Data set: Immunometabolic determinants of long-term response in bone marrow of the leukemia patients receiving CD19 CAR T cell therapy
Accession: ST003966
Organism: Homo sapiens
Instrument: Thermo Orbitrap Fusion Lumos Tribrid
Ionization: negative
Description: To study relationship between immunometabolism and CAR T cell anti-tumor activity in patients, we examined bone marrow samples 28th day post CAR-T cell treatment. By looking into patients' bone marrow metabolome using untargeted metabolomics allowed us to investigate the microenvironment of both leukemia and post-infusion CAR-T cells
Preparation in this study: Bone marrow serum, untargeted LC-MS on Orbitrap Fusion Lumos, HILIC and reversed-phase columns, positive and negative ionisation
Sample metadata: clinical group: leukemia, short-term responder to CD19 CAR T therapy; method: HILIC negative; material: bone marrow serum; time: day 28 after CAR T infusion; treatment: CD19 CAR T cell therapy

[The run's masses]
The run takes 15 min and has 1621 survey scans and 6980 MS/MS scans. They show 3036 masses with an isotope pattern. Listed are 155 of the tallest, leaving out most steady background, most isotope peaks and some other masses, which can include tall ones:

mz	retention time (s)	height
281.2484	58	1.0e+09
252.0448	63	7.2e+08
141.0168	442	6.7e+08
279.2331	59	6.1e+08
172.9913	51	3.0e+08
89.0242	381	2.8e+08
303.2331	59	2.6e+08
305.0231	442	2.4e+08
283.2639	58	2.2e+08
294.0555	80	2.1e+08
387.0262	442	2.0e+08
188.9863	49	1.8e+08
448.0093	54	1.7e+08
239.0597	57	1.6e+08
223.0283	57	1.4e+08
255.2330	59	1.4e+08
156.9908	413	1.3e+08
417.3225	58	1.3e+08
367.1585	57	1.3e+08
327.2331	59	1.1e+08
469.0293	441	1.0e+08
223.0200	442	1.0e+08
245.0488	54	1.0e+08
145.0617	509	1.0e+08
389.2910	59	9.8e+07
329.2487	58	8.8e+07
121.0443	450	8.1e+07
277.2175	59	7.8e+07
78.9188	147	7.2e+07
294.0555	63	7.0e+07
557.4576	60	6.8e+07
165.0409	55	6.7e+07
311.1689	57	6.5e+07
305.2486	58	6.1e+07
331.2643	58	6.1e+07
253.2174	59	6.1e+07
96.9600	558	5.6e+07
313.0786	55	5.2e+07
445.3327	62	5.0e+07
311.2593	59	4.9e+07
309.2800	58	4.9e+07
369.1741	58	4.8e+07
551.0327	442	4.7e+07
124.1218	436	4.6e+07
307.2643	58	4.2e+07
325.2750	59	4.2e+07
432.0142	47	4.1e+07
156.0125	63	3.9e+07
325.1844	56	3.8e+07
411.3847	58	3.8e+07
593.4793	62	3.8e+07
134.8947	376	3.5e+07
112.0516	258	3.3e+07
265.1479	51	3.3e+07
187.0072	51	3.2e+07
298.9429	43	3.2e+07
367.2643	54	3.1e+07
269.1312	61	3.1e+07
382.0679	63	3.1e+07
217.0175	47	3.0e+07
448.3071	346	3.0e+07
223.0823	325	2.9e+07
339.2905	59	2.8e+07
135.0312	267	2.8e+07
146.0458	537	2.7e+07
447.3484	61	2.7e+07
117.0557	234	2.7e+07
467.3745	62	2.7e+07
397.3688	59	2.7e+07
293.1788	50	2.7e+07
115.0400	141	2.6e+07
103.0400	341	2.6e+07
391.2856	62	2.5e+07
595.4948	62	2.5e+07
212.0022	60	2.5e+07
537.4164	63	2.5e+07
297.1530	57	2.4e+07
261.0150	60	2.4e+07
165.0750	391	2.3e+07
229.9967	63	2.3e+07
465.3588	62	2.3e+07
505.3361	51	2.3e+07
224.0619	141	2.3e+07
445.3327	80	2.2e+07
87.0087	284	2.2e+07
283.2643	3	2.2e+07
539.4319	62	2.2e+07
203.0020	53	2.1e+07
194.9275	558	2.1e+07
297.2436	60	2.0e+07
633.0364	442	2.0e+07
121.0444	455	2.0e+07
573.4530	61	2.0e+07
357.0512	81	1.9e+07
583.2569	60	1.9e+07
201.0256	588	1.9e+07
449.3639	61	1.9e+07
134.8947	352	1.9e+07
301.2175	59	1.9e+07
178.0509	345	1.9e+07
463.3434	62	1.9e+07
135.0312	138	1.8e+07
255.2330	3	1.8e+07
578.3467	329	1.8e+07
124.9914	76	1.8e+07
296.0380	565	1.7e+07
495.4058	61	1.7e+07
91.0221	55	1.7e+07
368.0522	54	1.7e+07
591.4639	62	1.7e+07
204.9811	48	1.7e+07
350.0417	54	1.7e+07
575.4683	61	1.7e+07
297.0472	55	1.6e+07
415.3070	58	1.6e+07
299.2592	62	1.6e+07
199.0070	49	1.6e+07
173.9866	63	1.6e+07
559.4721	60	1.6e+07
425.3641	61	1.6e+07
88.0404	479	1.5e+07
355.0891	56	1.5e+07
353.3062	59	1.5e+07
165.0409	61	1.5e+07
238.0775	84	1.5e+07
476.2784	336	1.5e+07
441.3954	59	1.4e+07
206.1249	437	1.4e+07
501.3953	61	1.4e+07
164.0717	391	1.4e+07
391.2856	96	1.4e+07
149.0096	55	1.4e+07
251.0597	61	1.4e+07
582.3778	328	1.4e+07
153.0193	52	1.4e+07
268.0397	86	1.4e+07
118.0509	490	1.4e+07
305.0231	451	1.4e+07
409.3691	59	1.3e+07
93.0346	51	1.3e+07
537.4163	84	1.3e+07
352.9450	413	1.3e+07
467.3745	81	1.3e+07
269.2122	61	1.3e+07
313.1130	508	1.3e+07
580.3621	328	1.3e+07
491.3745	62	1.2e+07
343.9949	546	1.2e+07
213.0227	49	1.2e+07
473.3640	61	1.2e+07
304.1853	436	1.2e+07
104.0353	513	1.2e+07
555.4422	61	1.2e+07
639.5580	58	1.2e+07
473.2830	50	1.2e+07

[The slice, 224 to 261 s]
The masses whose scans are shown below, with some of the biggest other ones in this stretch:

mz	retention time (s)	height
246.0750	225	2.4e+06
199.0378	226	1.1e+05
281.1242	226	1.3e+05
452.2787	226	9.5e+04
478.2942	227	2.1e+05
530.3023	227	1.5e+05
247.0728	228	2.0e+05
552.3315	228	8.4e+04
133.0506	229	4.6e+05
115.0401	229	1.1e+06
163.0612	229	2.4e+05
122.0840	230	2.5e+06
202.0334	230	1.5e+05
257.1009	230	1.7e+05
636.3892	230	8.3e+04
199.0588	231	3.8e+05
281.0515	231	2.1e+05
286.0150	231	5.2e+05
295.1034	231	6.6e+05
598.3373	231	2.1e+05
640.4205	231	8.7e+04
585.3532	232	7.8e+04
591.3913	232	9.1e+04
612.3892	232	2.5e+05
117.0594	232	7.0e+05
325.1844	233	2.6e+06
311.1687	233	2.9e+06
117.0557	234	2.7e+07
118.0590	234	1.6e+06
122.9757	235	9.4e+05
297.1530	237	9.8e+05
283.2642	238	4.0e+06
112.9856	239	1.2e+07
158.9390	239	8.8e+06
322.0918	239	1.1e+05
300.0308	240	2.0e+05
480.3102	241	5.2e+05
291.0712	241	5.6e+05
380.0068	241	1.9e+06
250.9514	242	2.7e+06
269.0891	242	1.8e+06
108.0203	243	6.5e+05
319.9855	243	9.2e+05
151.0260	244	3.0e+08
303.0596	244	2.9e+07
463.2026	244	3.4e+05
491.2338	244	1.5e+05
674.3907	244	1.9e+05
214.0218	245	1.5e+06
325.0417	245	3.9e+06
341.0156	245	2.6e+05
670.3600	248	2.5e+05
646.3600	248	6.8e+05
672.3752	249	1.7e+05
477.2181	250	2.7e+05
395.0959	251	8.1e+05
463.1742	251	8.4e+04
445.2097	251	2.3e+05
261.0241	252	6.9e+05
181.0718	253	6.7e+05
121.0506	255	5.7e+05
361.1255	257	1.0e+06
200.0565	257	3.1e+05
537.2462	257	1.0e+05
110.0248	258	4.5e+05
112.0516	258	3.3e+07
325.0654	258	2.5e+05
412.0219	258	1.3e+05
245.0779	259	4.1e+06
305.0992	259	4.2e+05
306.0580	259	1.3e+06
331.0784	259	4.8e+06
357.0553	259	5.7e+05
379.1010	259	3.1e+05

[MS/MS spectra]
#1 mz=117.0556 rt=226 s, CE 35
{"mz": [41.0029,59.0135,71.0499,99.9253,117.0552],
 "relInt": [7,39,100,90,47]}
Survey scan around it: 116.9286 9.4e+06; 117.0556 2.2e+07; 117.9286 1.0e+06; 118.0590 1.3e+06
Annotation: The ion is C5H9O3-.
Peaks:
- 41.0029 C2HO- (C3H8O2 lost)
- 59.0135 C2H3O2- (C3H6O lost)
- 71.0499 C4H7O- (CH2O2 lost)
- 117.0552 C5H9O3- (precursor)

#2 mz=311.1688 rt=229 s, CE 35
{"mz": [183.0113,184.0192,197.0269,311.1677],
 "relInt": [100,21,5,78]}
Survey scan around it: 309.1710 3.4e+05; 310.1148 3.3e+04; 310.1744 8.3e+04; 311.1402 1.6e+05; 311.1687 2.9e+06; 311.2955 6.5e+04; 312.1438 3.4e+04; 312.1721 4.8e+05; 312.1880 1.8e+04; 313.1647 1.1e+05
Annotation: Likely formula C17H28O3S ([M-H]-, ion C17H27O3S-).
Structure candidates for C17H28O3S [M-H]-, most likely first:
- 4-undecan-3-ylbenzenesulfonic acid, CCCCCCCCC(CC)c1ccc(S(=O)(=O)O)cc1: 0.13
- 4-undecan-6-ylbenzenesulfonic acid, CCCCCC(CCCCC)c1ccc(S(=O)(=O)O)cc1: 0.11
- C11-LAS, CCCCCCC(CCCC)c1ccc(S(=O)(=O)O)cc1: 0.07
- 4-undecan-2-ylbenzenesulfonic acid, CCCCCCCCCC(C)c1ccc(S(=O)(=O)O)cc1: 0.07
- none of these: 0.62
Peaks:
- 183.0113 C8H7O3S- (C9H20 lost)
- 184.0192 C8H8O3S-•
- 197.0269 C9H9O3S- (C8H18 lost)
- 311.1677 C17H27O3S- (precursor)

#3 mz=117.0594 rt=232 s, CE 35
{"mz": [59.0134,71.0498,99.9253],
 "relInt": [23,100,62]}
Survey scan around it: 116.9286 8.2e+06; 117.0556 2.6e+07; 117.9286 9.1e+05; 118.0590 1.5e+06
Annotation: Not annotated. The spectrum may be mixed.

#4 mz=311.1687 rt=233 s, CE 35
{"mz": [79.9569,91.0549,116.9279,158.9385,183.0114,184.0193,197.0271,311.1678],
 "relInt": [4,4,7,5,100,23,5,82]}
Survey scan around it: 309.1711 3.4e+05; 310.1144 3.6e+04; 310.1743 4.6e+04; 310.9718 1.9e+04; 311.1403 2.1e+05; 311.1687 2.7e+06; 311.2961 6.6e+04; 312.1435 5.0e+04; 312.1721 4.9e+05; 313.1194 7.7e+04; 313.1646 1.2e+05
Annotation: Likely formula C17H28O3S ([M-H]-, ion C17H27O3S-).
Structure candidates for C17H28O3S [M-H]-, most likely first:
- 4-undecan-3-ylbenzenesulfonic acid, CCCCCCCCC(CC)c1ccc(S(=O)(=O)O)cc1: 0.13
- 4-undecan-6-ylbenzenesulfonic acid, CCCCCC(CCCCC)c1ccc(S(=O)(=O)O)cc1: 0.11
- C11-LAS, CCCCCCC(CCCC)c1ccc(S(=O)(=O)O)cc1: 0.07
- 4-undecan-2-ylbenzenesulfonic acid, CCCCCCCCCC(C)c1ccc(S(=O)(=O)O)cc1: 0.07
- none of these: 0.62
Peaks:
- 91.0549 C7H7-
- 183.0114 C8H7O3S- (C9H20 lost)
- 184.0193 C8H8O3S-•
- 197.0271 C9H9O3S- (C8H18 lost)
- 311.1678 C17H27O3S- (precursor)

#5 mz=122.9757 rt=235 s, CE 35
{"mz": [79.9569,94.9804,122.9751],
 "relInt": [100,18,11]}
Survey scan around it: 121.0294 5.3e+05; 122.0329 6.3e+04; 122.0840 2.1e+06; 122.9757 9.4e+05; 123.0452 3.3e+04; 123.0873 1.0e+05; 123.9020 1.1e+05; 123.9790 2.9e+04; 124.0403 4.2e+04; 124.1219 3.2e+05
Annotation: Likely formula C2H4O4S ([M-H]-, ion C2H3O4S-).
Structure candidates for C2H4O4S [M-H]-, most likely first:
- Sulfoacetaldehyde, O=CCS(=O)(=O)O: 0.48
- oxirane-2-sulfonic acid, O=S(=O)(O)C1CO1: 0.04
- none of these: 0.48
Peaks:
- 94.9804 CH3O3S- (CO lost)
- 122.9751 C2H3O4S- (precursor)

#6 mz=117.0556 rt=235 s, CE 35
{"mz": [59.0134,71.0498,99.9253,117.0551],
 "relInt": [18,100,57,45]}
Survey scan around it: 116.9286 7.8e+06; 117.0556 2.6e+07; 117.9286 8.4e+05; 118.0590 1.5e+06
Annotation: The ion is C5H9O3-.
Peaks:
- 59.0134 C2H3O2- (C3H6O lost)
- 71.0498 C4H7O- (CH2O2 lost)
- 117.0551 C5H9O3- (precursor)

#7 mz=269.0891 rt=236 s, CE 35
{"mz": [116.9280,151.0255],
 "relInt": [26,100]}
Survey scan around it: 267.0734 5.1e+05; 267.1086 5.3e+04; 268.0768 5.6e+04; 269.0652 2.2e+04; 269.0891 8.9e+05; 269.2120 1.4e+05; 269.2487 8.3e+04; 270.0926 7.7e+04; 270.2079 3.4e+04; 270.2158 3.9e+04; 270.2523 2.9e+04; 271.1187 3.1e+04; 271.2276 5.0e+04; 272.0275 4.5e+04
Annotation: Likely formula C10H14N4O5 ([M-H]-, ion C10H13N4O5-).
Peaks:
- 151.0255 C5H3N4O2- (C5H10O3 lost)

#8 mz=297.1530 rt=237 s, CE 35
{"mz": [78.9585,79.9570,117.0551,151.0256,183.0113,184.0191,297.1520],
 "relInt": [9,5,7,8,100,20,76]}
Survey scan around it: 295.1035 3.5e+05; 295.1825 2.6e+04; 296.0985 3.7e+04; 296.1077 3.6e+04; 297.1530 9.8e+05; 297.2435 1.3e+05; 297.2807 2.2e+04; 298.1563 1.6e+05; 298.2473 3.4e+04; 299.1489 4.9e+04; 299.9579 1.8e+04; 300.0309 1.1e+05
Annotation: Likely formula C16H26O3S ([M-H]-, ion C16H25O3S-).
Structure candidates for C16H26O3S [M-H]-, most likely first:
- 4-decan-3-ylbenzenesulfonic acid, CCCCCCCC(CC)c1ccc(S(=O)(=O)O)cc1: 0.11
- 4-decan-2-ylbenzenesulfonic acid, CCCCCCCCC(C)c1ccc(S(=O)(=O)O)cc1: 0.07
- 4-decylbenzenesulfonic acid, CCCCCCCCCCc1ccc(S(=O)(=O)O)cc1: 0.05
- 4-decan-5-ylbenzenesulfonic acid, CCCCCC(CCCC)c1ccc(S(=O)(=O)O)cc1: 0.04
- C10-LAS, CCCCCCC(CCC)c1ccc(S(=O)(=O)O)cc1: 0.04
- none of these: 0.69
Peaks:
- 117.0551 C5H9O3- (C11H16S lost)
- 183.0113 C8H7O3S- (C8H18 lost)
- 184.0191 C8H8O3S-•
- 297.1520 C16H25O3S- (precursor)

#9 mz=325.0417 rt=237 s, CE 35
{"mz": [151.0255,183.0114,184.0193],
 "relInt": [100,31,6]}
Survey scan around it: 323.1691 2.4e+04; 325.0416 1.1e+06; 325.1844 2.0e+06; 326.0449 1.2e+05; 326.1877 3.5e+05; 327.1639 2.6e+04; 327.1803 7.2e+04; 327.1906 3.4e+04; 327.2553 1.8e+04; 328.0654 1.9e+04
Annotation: The ion is C10H6N8NaO4-. Another ion of the same compound would help confirm this.
Peaks:
- 151.0255 C5H3N4O2- (C5H3N4NaO2 lost)

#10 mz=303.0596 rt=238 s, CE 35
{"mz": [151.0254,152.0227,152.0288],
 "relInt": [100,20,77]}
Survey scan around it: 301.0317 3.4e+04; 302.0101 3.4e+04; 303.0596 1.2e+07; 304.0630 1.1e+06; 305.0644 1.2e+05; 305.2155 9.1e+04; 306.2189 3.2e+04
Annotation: The ion is C10H7N8O4-. Another ion of the same compound would help confirm this.
Peaks:
- 151.0254 C5H3N4O2- (C5H4N4O2 lost)
- 152.0227 C6H4N2O3-•

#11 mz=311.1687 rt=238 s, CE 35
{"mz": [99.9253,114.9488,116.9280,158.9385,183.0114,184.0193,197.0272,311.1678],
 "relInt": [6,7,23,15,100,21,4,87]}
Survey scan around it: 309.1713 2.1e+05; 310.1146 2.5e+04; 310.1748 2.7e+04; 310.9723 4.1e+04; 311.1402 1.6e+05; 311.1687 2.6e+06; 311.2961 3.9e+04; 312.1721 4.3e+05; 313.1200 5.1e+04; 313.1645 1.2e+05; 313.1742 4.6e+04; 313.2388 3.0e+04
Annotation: Likely formula C17H28O3S ([M-H]-, ion C17H27O3S-).
Structure candidates for C17H28O3S [M-H]-, most likely first:
- 4-undecan-3-ylbenzenesulfonic acid, CCCCCCCCC(CC)c1ccc(S(=O)(=O)O)cc1: 0.13
- 4-undecan-6-ylbenzenesulfonic acid, CCCCCC(CCCCC)c1ccc(S(=O)(=O)O)cc1: 0.11
- C11-LAS, CCCCCCC(CCCC)c1ccc(S(=O)(=O)O)cc1: 0.07
- 4-undecan-2-ylbenzenesulfonic acid, CCCCCCCCCC(C)c1ccc(S(=O)(=O)O)cc1: 0.07
- none of these: 0.62
Peaks:
- 183.0114 C8H7O3S- (C9H20 lost)
- 184.0193 C8H8O3S-•
- 197.0272 C9H9O3S- (C8H18 lost)
- 311.1678 C17H27O3S- (precursor)

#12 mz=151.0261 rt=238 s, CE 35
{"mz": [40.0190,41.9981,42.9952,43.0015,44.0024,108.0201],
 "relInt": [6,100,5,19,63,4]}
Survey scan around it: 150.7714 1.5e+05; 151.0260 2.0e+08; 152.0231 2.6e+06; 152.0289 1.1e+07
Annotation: [M-H]- of C5H4N4O2; best candidate, uncertain: Oxypurinol, O=c1nc2[nH][nH]cc-2c(=O)[nH]1.
Structure candidates for C5H4N4O2 [M-H]-, most likely first:
- Oxypurinol, O=c1nc2[nH][nH]cc-2c(=O)[nH]1: 0.68
- none of these: 0.32
Peaks:
- 40.0190 C2H2N- (C3HN3O2 lost)
- 41.9981 CNO- (C4H3N3O lost)
- 108.0201 C4H2N3O- (HNCO lost)

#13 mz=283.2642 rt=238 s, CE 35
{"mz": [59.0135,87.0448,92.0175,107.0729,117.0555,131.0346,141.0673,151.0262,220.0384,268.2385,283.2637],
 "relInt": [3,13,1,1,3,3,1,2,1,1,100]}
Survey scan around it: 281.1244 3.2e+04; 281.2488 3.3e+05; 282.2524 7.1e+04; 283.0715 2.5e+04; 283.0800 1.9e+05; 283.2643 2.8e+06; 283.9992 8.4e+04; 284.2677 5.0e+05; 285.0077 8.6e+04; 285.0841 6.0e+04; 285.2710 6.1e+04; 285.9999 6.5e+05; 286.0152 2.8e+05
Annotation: Likely formula C18H36O2 ([M-H]-, ion C18H35O2-).
Peaks:
- 59.0135 C2H3O2-
- 87.0448 C4H7O2- (C14H28 lost)
- 283.2637 C18H35O2- (precursor)

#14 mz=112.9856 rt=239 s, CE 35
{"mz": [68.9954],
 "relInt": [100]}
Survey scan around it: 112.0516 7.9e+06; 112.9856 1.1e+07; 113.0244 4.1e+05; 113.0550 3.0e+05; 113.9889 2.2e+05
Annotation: [M-H]- of C2HF3O2; a weak lead is Trifluoroacetic acid, O=C(O)C(F)(F)F or something close to it.
Structure candidates for C2HF3O2 [M-H]-, most likely first:
- Trifluoroacetic acid, O=C(O)C(F)(F)F: 0.49
- none of these: 0.51
Peaks:
- 68.9954 CF3- (CO2 lost)

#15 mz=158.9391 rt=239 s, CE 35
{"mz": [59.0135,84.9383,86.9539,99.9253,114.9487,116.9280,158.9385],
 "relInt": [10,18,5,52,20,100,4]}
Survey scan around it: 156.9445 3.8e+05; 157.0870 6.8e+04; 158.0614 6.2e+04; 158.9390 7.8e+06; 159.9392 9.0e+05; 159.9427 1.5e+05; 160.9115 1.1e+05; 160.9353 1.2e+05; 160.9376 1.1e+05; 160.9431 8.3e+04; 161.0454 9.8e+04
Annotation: Reads as inorganic or metal-containing ion.

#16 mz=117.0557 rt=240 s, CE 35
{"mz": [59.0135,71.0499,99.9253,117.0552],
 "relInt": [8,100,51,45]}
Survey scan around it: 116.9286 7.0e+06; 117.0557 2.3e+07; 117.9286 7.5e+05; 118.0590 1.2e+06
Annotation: The ion is C5H9O3-.
Peaks:
- 59.0135 C2H3O2- (C3H6O lost)
- 71.0499 C4H7O- (CH2O2 lost)
- 117.0552 C5H9O3- (precursor)

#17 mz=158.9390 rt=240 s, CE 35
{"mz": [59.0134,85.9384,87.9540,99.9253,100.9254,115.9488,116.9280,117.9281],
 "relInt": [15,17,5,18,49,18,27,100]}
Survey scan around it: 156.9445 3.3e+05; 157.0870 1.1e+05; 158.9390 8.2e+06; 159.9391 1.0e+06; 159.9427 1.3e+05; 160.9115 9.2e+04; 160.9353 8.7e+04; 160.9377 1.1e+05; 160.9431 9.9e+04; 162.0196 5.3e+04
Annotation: Reads as inorganic or metal-containing ion.

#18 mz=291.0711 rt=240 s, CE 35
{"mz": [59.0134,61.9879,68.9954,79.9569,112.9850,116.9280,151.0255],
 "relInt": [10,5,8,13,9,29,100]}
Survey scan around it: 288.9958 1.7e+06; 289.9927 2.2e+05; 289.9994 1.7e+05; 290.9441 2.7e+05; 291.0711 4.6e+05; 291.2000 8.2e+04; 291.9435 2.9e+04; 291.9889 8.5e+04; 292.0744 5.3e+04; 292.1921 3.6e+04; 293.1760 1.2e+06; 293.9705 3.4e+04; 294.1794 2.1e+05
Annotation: Elutes with scan 7, and the two masses fit one molecule, C10H14N4O5, as [M-H]- there and [M+Na-2H]- here. So this ion is probably C10H12N4NaO5-.
Peaks:
- 59.0134 C2H3O2-
- 68.9954 CH2NaO2-
- 112.9850 C2H2NaO4- (C8H10N4O lost)
- 151.0255 C5H3N4O2- (C5H9NaO3 lost)

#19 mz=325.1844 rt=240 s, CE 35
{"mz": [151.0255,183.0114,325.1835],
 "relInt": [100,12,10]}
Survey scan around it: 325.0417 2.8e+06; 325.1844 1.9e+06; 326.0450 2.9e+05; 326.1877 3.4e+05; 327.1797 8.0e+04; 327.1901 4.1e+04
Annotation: The ion is C18H29O3S-. This scan alone may not settle the call. Some main peaks are unassigned, so the spectrum may be mixed. The spectrum may be mixed.

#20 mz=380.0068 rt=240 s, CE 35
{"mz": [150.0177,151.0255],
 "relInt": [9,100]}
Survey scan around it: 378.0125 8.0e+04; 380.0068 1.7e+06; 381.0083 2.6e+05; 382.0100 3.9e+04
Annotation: Unknown.

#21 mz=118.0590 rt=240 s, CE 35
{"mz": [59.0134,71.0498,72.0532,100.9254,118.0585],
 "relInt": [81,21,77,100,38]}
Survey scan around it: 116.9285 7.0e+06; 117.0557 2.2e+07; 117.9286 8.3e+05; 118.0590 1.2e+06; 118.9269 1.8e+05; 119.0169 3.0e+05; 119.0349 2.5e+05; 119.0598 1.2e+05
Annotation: The ion is C5H9O3-. The selected precursor is its M+1 isotope peak.

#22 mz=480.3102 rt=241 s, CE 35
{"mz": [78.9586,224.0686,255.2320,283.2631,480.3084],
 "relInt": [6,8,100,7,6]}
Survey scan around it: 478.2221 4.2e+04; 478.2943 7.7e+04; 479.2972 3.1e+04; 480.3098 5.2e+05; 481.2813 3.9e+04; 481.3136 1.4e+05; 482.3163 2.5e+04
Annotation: Likely formula C23H48NO7P ([M-H]-, ion C23H47NO7P-).
Peaks:
- 78.9586 O3P-
- 224.0686 C7H15NO5P-
- 255.2320 C16H31O2-
- 283.2631 C18H35O2- (C5H12NO5P lost)
- 480.3084 C23H47NO7P- (precursor)

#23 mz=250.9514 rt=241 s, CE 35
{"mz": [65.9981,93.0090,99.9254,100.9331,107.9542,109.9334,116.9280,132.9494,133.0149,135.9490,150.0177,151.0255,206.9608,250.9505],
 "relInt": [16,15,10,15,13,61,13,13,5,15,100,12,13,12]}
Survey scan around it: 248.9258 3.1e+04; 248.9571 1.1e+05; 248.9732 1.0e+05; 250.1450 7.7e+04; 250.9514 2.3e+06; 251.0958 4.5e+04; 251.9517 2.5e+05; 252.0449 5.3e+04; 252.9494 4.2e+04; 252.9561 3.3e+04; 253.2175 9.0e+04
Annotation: Reads as inorganic or metal-containing ion.

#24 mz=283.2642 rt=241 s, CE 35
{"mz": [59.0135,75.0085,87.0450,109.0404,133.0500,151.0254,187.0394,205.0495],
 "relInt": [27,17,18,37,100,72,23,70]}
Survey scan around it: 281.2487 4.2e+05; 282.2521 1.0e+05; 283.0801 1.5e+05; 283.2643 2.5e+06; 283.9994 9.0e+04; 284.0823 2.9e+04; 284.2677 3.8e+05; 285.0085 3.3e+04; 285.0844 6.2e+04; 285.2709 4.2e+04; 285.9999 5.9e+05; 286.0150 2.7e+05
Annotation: Ion formula probably C18H35O2-. Some main peaks are unassigned, so the spectrum may be mixed.

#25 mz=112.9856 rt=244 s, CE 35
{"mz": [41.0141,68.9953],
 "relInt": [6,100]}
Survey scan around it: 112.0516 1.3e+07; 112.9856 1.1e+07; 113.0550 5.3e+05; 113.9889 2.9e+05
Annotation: [M-H]- of C2HF3O2; a weak lead is Trifluoroacetic acid, O=C(O)C(F)(F)F or something close to it. Likely class: Carboxylic acids and derivatives.
Structure candidates for C2HF3O2 [M-H]-, most likely first:
- Trifluoroacetic acid, O=C(O)C(F)(F)F: 0.49
- none of these: 0.51
Peaks:
- 68.9953 CF3- (CO2 lost)

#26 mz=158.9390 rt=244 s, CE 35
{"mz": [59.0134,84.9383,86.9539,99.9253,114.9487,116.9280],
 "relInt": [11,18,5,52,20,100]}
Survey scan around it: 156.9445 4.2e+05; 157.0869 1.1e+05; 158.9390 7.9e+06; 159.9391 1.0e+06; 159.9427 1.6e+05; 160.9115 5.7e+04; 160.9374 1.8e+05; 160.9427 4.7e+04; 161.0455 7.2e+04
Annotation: Reads as inorganic or metal-containing ion.

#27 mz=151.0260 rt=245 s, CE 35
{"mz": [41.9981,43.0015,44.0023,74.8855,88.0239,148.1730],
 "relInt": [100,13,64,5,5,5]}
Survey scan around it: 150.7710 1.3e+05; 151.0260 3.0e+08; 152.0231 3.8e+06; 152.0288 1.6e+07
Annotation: [M-H]- of C5H4N4O2; best candidate, uncertain: Oxypurinol, O=c1nc2[nH][nH]cc-2c(=O)[nH]1.
Structure candidates for C5H4N4O2 [M-H]-, most likely first:
- Oxypurinol, O=c1nc2[nH][nH]cc-2c(=O)[nH]1: 0.68
- none of these: 0.32
Peaks:
- 41.9981 CNO- (C4H3N3O lost)

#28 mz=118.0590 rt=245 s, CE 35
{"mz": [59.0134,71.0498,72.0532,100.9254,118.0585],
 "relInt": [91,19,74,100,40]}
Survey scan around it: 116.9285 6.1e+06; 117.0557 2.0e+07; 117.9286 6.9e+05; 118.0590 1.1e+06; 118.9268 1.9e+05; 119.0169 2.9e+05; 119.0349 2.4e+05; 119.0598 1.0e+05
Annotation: The ion is C5H9O3-. The selected precursor is its M+1 isotope peak.

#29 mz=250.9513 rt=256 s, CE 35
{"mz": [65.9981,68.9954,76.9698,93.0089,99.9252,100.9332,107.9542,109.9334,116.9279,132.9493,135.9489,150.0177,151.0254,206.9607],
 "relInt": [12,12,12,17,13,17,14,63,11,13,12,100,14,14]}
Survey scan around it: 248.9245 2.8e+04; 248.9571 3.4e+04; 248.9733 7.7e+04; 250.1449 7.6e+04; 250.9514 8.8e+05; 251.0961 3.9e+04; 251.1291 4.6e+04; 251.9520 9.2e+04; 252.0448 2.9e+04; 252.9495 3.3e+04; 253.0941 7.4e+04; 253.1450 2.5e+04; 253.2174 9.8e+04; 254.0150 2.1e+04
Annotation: Reads as inorganic or metal-containing ion.

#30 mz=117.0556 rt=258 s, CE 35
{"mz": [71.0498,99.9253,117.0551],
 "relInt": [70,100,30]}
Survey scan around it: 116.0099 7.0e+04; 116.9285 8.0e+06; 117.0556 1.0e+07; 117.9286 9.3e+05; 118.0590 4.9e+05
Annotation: The ion is C5H9O3-.

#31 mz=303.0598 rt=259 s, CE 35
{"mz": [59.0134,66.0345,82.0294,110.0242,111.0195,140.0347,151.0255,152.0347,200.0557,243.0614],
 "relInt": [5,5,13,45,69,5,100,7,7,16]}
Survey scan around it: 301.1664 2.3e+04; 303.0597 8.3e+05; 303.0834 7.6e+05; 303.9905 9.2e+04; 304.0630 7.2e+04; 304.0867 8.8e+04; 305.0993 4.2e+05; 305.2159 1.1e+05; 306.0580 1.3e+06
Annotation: This mass peaks at the same time as that of scan 12, and together they fit one molecule, C5H4N4O2, as [M-H]- there and [2M-H]- here. That would make the ion C10H7N8O4-.
Peaks:
- 59.0134 C2H3O2-
- 66.0345 C4H4N-
- 82.0294 C4H4NO-
- 110.0242 C5H4NO2- (C5H3N7O2 lost)
- 111.0195 C4H3N2O2- (C6H4N6O2 lost)
- 151.0255 C5H3N4O2- (C5H4N4O2 lost)

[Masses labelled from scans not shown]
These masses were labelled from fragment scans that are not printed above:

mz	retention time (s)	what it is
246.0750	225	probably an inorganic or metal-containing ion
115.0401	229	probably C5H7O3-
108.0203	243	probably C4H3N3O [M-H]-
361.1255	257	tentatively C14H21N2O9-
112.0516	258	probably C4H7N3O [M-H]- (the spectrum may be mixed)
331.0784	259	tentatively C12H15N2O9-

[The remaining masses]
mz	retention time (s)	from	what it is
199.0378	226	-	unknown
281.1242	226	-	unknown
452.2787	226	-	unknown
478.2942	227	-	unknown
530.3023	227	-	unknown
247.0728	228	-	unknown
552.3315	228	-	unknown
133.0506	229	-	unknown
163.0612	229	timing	probably [M+HCOO]- of the molecule that gives 117.0557 (C5H10O3)
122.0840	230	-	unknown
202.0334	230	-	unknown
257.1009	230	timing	probably [2M+Na-2H]- of the molecule that gives 117.0557 (C5H10O3)
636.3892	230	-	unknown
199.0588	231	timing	probably [M-H+CH3COONa]- of the molecule that gives 117.0557 (C5H10O3)
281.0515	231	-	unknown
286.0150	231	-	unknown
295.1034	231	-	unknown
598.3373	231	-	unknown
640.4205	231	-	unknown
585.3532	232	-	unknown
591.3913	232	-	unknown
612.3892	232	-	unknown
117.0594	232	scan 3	unknown
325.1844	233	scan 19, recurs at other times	probably C18H29O3S- (the spectrum may be mixed) (perhaps background, or a peak's tail)
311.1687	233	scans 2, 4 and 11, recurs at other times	probably C17H28O3S [M-H]- (perhaps background, or a peak's tail)
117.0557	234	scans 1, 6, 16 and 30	C5H9O3-, which with 163.0612, 199.0588 and 257.1009 fits [M-H]- of C5H10O3
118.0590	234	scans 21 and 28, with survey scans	probably an isotope peak of 117.0557
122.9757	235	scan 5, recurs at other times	probably C2H4O4S [M-H]- (perhaps background, or a peak's tail)
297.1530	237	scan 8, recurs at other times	probably C16H26O3S [M-H]- (perhaps background, or a peak's tail)
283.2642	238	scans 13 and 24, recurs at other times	probably C18H36O2 [M-H]- (perhaps background, or a peak's tail)
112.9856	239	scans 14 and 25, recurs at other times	tentatively Trifluoroacetic acid or an isomer, C2HF3O2 [M-H]-, usually a lab contaminant (perhaps background, or a peak's tail)
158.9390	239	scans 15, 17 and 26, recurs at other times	probably an inorganic or metal-containing ion (perhaps background, or a peak's tail)
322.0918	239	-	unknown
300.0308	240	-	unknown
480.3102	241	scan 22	probably C23H48NO7P [M-H]-
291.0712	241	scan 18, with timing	probably [M+Na-2H]- of the molecule that gives 269.0891 (C10H14N4O5)
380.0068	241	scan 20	unknown
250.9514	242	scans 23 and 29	probably an inorganic or metal-containing ion
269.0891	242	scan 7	probably C10H14N4O5 [M-H]-
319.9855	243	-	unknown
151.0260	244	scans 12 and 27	tentatively Oxypurinol, C5H4N4O2 [M-H]-
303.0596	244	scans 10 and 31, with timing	probably [2M-H]- of the molecule that gives 151.0260 (tentatively Oxypurinol)
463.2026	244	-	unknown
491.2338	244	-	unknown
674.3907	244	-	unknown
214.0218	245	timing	probably [M+NO3]- of the molecule that gives 151.0260 (tentatively Oxypurinol)
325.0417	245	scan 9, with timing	probably [2M+Na-2H]- of the molecule that gives 151.0260 (tentatively Oxypurinol)
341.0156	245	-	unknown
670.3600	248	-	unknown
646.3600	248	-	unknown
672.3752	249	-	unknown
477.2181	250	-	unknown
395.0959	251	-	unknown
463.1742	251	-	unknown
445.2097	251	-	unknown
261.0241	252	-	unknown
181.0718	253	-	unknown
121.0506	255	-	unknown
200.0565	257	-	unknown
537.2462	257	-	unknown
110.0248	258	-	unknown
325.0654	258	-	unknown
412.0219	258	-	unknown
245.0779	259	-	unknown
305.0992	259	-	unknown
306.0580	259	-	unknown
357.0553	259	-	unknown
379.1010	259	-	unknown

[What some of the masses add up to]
- At 234 s, 4 masses probably come from one molecule, C5H10O3: 117.0557 [M-H]-, 163.0612 [M+HCOO]-, 199.0588 [M-H+CH3COONa]- and 257.1009 [2M+Na-2H]-.
- At 242 s, 2 masses probably come from one molecule, C10H14N4O5: 269.0891 [M-H]- and 291.0712 [M+Na-2H]-.
- At 244 s, 4 masses probably come from one molecule, tentatively Oxypurinol (C5H4N4O2): 151.0260 [M-H]-, 214.0218 [M+NO3]-, 303.0596 [2M-H]- and 325.0417 [2M+Na-2H]-.